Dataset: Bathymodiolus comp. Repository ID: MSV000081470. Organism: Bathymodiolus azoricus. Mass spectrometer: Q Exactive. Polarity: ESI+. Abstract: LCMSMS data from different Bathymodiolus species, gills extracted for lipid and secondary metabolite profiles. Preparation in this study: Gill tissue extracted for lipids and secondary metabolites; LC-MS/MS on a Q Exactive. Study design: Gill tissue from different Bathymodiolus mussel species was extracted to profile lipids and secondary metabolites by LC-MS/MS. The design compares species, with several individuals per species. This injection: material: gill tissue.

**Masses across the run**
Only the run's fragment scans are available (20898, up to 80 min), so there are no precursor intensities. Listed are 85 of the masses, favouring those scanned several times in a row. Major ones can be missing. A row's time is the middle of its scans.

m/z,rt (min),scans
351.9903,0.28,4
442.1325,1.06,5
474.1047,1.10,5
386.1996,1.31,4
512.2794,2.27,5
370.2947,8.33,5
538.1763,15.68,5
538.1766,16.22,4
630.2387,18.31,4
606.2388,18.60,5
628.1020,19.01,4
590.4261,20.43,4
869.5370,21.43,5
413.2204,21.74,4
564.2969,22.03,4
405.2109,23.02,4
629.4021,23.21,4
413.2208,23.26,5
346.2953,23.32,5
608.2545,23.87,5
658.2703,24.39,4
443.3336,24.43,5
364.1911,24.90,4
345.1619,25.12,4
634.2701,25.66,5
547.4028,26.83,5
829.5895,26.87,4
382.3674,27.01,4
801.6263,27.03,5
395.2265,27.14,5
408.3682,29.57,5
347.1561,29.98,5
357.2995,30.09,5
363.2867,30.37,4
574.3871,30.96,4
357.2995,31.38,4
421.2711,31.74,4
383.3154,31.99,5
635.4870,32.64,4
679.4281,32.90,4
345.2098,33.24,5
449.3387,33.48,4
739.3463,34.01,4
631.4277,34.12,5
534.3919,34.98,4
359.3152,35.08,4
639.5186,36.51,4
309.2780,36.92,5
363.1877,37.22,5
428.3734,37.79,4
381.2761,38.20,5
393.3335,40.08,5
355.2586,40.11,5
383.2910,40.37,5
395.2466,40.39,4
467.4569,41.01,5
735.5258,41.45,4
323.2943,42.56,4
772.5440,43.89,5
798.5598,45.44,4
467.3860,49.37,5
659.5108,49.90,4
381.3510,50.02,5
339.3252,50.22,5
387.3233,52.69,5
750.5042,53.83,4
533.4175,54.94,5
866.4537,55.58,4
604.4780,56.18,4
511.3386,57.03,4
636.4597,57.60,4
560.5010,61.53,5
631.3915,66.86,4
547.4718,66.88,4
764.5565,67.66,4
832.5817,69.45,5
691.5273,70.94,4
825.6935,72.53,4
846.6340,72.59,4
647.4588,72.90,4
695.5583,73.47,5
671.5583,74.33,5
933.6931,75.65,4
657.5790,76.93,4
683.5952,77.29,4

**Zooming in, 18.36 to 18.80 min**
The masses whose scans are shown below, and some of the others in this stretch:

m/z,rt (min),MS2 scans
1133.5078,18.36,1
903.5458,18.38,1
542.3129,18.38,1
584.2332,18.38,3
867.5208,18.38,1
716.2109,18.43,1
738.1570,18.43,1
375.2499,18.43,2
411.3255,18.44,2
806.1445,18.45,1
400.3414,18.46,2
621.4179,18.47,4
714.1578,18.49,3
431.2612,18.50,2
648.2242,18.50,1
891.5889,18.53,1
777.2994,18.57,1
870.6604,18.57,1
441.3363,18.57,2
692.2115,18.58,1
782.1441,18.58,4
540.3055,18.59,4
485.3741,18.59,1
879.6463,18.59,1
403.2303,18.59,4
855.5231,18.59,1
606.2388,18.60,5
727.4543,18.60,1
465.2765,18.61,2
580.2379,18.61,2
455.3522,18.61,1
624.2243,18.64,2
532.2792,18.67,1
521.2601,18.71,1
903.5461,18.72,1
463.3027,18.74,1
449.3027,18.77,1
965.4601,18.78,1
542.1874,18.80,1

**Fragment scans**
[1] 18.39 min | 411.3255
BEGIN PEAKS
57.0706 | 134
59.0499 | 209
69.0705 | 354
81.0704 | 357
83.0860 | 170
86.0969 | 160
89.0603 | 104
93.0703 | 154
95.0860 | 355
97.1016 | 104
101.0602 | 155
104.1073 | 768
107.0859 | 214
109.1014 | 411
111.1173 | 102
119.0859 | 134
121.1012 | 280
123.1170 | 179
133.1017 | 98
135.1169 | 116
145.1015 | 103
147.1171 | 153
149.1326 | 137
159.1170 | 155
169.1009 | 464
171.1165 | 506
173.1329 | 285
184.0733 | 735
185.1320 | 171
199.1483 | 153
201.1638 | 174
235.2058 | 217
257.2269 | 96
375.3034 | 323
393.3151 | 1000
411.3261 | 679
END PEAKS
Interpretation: Precursor loses H2O to 393.3151. By mass alone: 173.1329 C13H17+, 169.1009 C13H13+, 159.1170 C12H15+, 149.1326 C11H17+, 147.1171 C11H15+, 145.1015 C11H13+, 135.1169 C10H15+, 133.1017 C10H13+, 123.1170 C9H15+, 121.1012 C9H13+, 119.0859 C9H11+, 111.1173 C8H15+, 109.1014 C8H13+, 107.0859 C8H11+, 104.1073 C5H14NO+, 101.0602 C5H9O2+, 97.1016 C7H13+, 95.0860 C7H11+, 93.0703 C7H9+, 89.0603 C4H9O2+, 86.0969 C5H12N+, 83.0860 C6H11+, 81.0704 C6H9+, 69.0705 C5H9+, 59.0499 C3H7O+, 57.0706 C4H9+. No formula scored well. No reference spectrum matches.

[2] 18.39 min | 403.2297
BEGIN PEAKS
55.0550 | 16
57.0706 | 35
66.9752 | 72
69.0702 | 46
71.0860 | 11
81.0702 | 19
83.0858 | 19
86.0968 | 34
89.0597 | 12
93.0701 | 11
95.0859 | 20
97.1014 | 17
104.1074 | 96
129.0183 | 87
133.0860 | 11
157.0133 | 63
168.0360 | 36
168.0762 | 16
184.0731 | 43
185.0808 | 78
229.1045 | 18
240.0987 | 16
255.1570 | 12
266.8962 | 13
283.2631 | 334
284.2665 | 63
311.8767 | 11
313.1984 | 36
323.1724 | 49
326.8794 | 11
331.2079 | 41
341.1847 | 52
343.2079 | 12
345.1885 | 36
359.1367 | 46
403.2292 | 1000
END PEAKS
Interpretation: By mass alone: 104.1074 C5H14NO+, 95.0859 C7H11+, 86.0968 C5H12N+, 83.0858 C6H11+, 81.0702 C6H9+, 69.0702 C5H9+, 57.0706 C4H9+. No formula scored well. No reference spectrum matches.

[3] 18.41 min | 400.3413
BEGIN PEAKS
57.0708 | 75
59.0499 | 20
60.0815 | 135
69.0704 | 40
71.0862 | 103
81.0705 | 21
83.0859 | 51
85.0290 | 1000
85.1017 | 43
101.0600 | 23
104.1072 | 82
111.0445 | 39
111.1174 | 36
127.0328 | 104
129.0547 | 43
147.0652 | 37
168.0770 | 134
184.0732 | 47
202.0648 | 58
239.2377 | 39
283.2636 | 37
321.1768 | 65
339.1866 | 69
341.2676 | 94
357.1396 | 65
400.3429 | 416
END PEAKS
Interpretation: [M+H]+ of CAR 16:0, C23H45NO4 (rule-based lipid annotation).
Peak formulas, by exact mass:
400.3429: precursor
129.0547: C6H9O3+
104.1072: C5H14NO+
85.1017: C6H13+
85.0290: C4H5O2+
83.0859: C6H11+
71.0862: C5H11+
69.0704: C5H9+
60.0815: C3H10N+
57.0708: C4H9+

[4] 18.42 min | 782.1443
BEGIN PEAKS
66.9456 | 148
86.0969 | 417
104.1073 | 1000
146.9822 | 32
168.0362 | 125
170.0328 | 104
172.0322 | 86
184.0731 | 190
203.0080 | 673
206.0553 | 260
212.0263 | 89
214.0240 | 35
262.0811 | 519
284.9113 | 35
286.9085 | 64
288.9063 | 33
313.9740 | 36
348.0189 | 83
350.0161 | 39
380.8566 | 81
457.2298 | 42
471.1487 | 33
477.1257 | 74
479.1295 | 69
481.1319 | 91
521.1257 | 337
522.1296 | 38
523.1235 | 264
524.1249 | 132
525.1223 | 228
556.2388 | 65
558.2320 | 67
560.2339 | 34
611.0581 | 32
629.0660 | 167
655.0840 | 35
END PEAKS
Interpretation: By mass alone: 104.1073 C5H14NO+, 86.0969 C5H12N+. No formula scored well. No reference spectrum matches.

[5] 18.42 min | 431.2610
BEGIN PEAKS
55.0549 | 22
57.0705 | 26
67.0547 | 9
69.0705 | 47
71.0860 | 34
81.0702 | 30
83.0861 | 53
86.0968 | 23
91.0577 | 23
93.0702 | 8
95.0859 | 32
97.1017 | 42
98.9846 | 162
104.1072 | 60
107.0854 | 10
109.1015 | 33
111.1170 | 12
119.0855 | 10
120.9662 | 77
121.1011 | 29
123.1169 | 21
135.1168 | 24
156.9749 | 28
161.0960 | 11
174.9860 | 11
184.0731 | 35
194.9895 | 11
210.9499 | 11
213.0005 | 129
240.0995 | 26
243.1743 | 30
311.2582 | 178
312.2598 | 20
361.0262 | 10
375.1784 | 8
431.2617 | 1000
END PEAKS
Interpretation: By mass alone: 135.1168 C10H15+, 123.1169 C9H15+, 121.1011 C9H13+, 119.0855 C9H11+, 111.1170 C8H15+, 109.1015 C8H13+, 107.0854 C8H11+, 104.1072 C5H14NO+, 97.1017 C7H13+, 95.0859 C7H11+, 86.0968 C5H12N+, 83.0861 C6H11+, 81.0702 C6H9+, 71.0860 C5H11+, 69.0705 C5H9+, 67.0547 C5H7+, 57.0705 C4H9+, 55.0549 C4H7+. No formula scored well. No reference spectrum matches.

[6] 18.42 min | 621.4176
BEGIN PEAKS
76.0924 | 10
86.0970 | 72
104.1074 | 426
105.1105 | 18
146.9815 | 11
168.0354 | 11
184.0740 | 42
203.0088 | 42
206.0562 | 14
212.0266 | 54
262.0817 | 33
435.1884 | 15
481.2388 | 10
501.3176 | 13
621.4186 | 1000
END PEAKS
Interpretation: By mass alone: 104.1074 C5H14NO+, 86.0970 C5H12N+. No formula scored well. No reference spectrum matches.

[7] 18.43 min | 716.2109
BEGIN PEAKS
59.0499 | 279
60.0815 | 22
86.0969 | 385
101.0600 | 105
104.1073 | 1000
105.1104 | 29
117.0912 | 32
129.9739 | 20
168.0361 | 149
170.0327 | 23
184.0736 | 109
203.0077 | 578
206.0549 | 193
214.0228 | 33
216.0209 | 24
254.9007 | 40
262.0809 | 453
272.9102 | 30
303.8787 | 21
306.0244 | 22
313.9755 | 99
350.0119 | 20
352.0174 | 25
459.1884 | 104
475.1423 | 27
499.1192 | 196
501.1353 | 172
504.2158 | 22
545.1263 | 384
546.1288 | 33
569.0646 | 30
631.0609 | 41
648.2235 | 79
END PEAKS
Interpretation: By mass alone: 104.1073 C5H14NO+, 101.0600 C5H9O2+, 86.0969 C5H12N+, 59.0499 C3H7O+. No formula scored well. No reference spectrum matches.

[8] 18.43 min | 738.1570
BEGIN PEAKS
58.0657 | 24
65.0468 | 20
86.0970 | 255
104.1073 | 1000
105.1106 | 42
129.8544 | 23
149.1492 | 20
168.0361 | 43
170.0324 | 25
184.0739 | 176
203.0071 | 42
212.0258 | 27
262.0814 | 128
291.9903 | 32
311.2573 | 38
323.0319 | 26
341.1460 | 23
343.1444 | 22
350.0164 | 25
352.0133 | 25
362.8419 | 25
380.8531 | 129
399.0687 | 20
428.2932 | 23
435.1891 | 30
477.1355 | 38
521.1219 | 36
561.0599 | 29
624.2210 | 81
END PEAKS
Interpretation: By mass alone: 104.1073 C5H14NO+, 86.0970 C5H12N+. No formula scored well. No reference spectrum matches.

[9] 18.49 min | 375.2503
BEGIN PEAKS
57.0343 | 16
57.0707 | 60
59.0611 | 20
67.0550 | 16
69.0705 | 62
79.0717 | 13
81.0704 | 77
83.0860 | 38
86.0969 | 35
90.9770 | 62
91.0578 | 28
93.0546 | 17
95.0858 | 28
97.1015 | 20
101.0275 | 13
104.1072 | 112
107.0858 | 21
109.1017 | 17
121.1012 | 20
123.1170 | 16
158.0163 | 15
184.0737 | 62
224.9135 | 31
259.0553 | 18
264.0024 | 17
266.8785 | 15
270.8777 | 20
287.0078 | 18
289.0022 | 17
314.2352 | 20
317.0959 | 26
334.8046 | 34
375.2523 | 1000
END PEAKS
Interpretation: By mass alone: 123.1170 C9H15+, 121.1012 C9H13+, 109.1017 C8H13+, 107.0858 C8H11+, 104.1072 C5H14NO+, 97.1015 C7H13+, 95.0858 C7H11+, 93.0546 C3H9O3+, 86.0969 C5H12N+, 83.0860 C6H11+, 81.0704 C6H9+, 69.0705 C5H9+, 67.0550 C5H7+, 59.0611 C2H7N2+, 57.0707 C4H9+, 57.0343 C3H5O+. No formula scored well. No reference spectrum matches.

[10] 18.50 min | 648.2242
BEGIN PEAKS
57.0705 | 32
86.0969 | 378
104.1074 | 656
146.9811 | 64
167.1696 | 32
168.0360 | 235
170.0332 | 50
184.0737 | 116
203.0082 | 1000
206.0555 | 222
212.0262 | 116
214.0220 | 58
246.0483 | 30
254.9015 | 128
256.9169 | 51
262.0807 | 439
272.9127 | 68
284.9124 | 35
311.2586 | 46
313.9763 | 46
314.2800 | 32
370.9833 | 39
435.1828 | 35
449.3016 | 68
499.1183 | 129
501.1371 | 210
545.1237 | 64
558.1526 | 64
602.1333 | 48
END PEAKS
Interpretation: By mass alone: 104.1074 C5H14NO+, 86.0969 C5H12N+. No formula scored well. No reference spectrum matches.

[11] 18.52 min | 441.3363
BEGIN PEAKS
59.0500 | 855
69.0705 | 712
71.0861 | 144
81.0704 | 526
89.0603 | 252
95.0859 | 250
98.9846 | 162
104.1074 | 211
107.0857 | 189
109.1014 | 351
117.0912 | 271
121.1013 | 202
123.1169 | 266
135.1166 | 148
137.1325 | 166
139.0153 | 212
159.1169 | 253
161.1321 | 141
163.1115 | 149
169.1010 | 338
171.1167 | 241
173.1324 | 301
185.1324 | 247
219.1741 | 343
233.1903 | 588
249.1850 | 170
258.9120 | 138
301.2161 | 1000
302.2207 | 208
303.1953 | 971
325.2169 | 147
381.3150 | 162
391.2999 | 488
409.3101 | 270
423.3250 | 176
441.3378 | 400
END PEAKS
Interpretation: Ion formula C29H45O3+; adduct and structure open. Class: Steroids and steroid derivatives.
Peak formulas, by exact mass:
441.3378: precursor
409.3101: C28H41O2+
391.2999: C28H39O+
381.3150: C27H41O+
325.2169: C22H29O2+
303.1953: C19H27O3+
301.2161: C20H29O2+
249.1850: C16H25O2+
233.1903: C16H25O+
219.1741: C15H23O+
185.1324: C14H17+
173.1324: C13H17+
171.1167: C13H15+
169.1010: C13H13+
163.1115: C11H15O+
161.1321: C12H17+
159.1169: C12H15+
137.1325: C10H17+
135.1166: C10H15+
123.1169: C9H15+
121.1013: C9H13+
117.0912: C6H13O2+
109.1014: C8H13+
107.0857: C8H11+
95.0859: C7H11+
81.0704: C6H9+
71.0861: C5H11+
69.0705: C5H9+
59.0500: C3H7O+

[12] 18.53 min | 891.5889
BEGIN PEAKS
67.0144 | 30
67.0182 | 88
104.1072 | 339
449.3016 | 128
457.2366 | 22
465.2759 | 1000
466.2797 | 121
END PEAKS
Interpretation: By mass alone: 104.1072 C5H14NO+, 67.0182 C4H3O+. No formula scored well. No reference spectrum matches.

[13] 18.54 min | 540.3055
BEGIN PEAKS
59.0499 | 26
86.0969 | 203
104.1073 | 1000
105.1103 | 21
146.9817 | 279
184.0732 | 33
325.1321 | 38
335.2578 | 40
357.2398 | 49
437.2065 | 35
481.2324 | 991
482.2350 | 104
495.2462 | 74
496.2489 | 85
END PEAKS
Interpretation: Likely formula C26H48NO7P ([M+Na]+, ion C26H48NNaO7P+). Class: Glycerophospholipids.
Peak formulas, by exact mass:
481.2324: C23H39NaO7P+
146.9817: C2H5NaO4P+
104.1073: C5H14NO+
86.0969: C5H12N+

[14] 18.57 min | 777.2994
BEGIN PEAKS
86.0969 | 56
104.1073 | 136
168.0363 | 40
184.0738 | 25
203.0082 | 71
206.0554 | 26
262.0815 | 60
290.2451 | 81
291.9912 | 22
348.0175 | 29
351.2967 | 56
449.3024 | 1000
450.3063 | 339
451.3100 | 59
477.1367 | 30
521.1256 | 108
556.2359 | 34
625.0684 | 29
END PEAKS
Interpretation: By mass alone: 104.1073 C5H14NO+, 86.0969 C5H12N+. No formula scored well. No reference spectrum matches.

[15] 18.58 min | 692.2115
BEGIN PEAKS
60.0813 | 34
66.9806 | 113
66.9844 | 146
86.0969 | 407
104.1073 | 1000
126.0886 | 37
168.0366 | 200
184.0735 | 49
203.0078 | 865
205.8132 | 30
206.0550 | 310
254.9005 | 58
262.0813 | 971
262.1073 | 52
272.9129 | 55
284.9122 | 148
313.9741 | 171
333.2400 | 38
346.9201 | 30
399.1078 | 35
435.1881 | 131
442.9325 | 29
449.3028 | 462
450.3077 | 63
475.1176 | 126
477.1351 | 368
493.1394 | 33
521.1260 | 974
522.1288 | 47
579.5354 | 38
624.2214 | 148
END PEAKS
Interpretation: By mass alone: 104.1073 C5H14NO+, 86.0969 C5H12N+. No formula scored well. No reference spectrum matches.

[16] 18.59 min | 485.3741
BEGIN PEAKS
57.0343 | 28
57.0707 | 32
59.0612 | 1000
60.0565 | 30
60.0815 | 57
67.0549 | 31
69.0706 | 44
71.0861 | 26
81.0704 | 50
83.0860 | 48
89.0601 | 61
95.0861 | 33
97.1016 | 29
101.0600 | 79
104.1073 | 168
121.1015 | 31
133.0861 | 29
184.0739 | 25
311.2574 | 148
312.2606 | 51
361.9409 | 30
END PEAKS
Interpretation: Candidate ion formulas, none certain: C30H49N2O3+ 0.51. The first would be C30H48N2O3 as [M+H]+. If C30H49N2O3+: peaks explained: 104.1073 C5H14NO+, 101.0600 C5H9O2+, 83.0860 C6H11+, 81.0704 C6H9+, 69.0706 C5H9+, 60.0815 C3H10N+, 59.0612 C2H7N2+. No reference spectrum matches.

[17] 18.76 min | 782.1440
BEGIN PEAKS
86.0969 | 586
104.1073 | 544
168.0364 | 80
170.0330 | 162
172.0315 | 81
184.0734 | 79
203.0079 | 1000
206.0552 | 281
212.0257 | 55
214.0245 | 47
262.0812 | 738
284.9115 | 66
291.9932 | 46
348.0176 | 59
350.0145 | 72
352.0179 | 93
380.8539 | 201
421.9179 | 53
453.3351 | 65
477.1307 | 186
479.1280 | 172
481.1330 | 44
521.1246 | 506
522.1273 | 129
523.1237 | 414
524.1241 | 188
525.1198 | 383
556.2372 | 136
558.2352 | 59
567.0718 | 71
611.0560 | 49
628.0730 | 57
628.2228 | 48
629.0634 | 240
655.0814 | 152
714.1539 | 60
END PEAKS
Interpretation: By mass alone: 104.1073 C5H14NO+, 86.0969 C5H12N+. No formula scored well. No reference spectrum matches.

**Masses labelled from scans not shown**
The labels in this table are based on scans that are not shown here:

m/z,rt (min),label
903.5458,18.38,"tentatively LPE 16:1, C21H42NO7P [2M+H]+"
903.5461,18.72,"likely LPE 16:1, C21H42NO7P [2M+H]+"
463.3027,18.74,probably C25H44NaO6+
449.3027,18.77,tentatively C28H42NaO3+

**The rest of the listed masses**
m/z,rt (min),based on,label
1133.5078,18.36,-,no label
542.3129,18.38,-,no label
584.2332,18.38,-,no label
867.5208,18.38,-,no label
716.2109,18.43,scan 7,no label
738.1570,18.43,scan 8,no label
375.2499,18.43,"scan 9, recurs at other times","no label (perhaps background, or a peak's tail)"
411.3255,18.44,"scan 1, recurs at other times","no label (perhaps background, or a peak's tail)"
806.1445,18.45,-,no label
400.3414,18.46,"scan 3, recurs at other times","CAR 16:0, C23H45NO4 [M+H]+ (perhaps background, or a peak's tail)"
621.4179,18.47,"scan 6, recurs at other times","no label (perhaps background, or a peak's tail)"
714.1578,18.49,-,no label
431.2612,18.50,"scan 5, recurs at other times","no label (perhaps background, or a peak's tail)"
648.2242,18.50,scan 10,no label
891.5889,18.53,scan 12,no label
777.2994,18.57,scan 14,no label
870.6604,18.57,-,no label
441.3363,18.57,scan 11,C29H45O3+
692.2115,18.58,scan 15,no label
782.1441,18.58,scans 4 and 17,no label
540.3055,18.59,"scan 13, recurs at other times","probably C26H48NO7P [M+Na]+ (perhaps background, or a peak's tail)"
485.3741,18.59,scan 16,no label
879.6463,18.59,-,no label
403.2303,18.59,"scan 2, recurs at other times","no label (perhaps background, or a peak's tail)"
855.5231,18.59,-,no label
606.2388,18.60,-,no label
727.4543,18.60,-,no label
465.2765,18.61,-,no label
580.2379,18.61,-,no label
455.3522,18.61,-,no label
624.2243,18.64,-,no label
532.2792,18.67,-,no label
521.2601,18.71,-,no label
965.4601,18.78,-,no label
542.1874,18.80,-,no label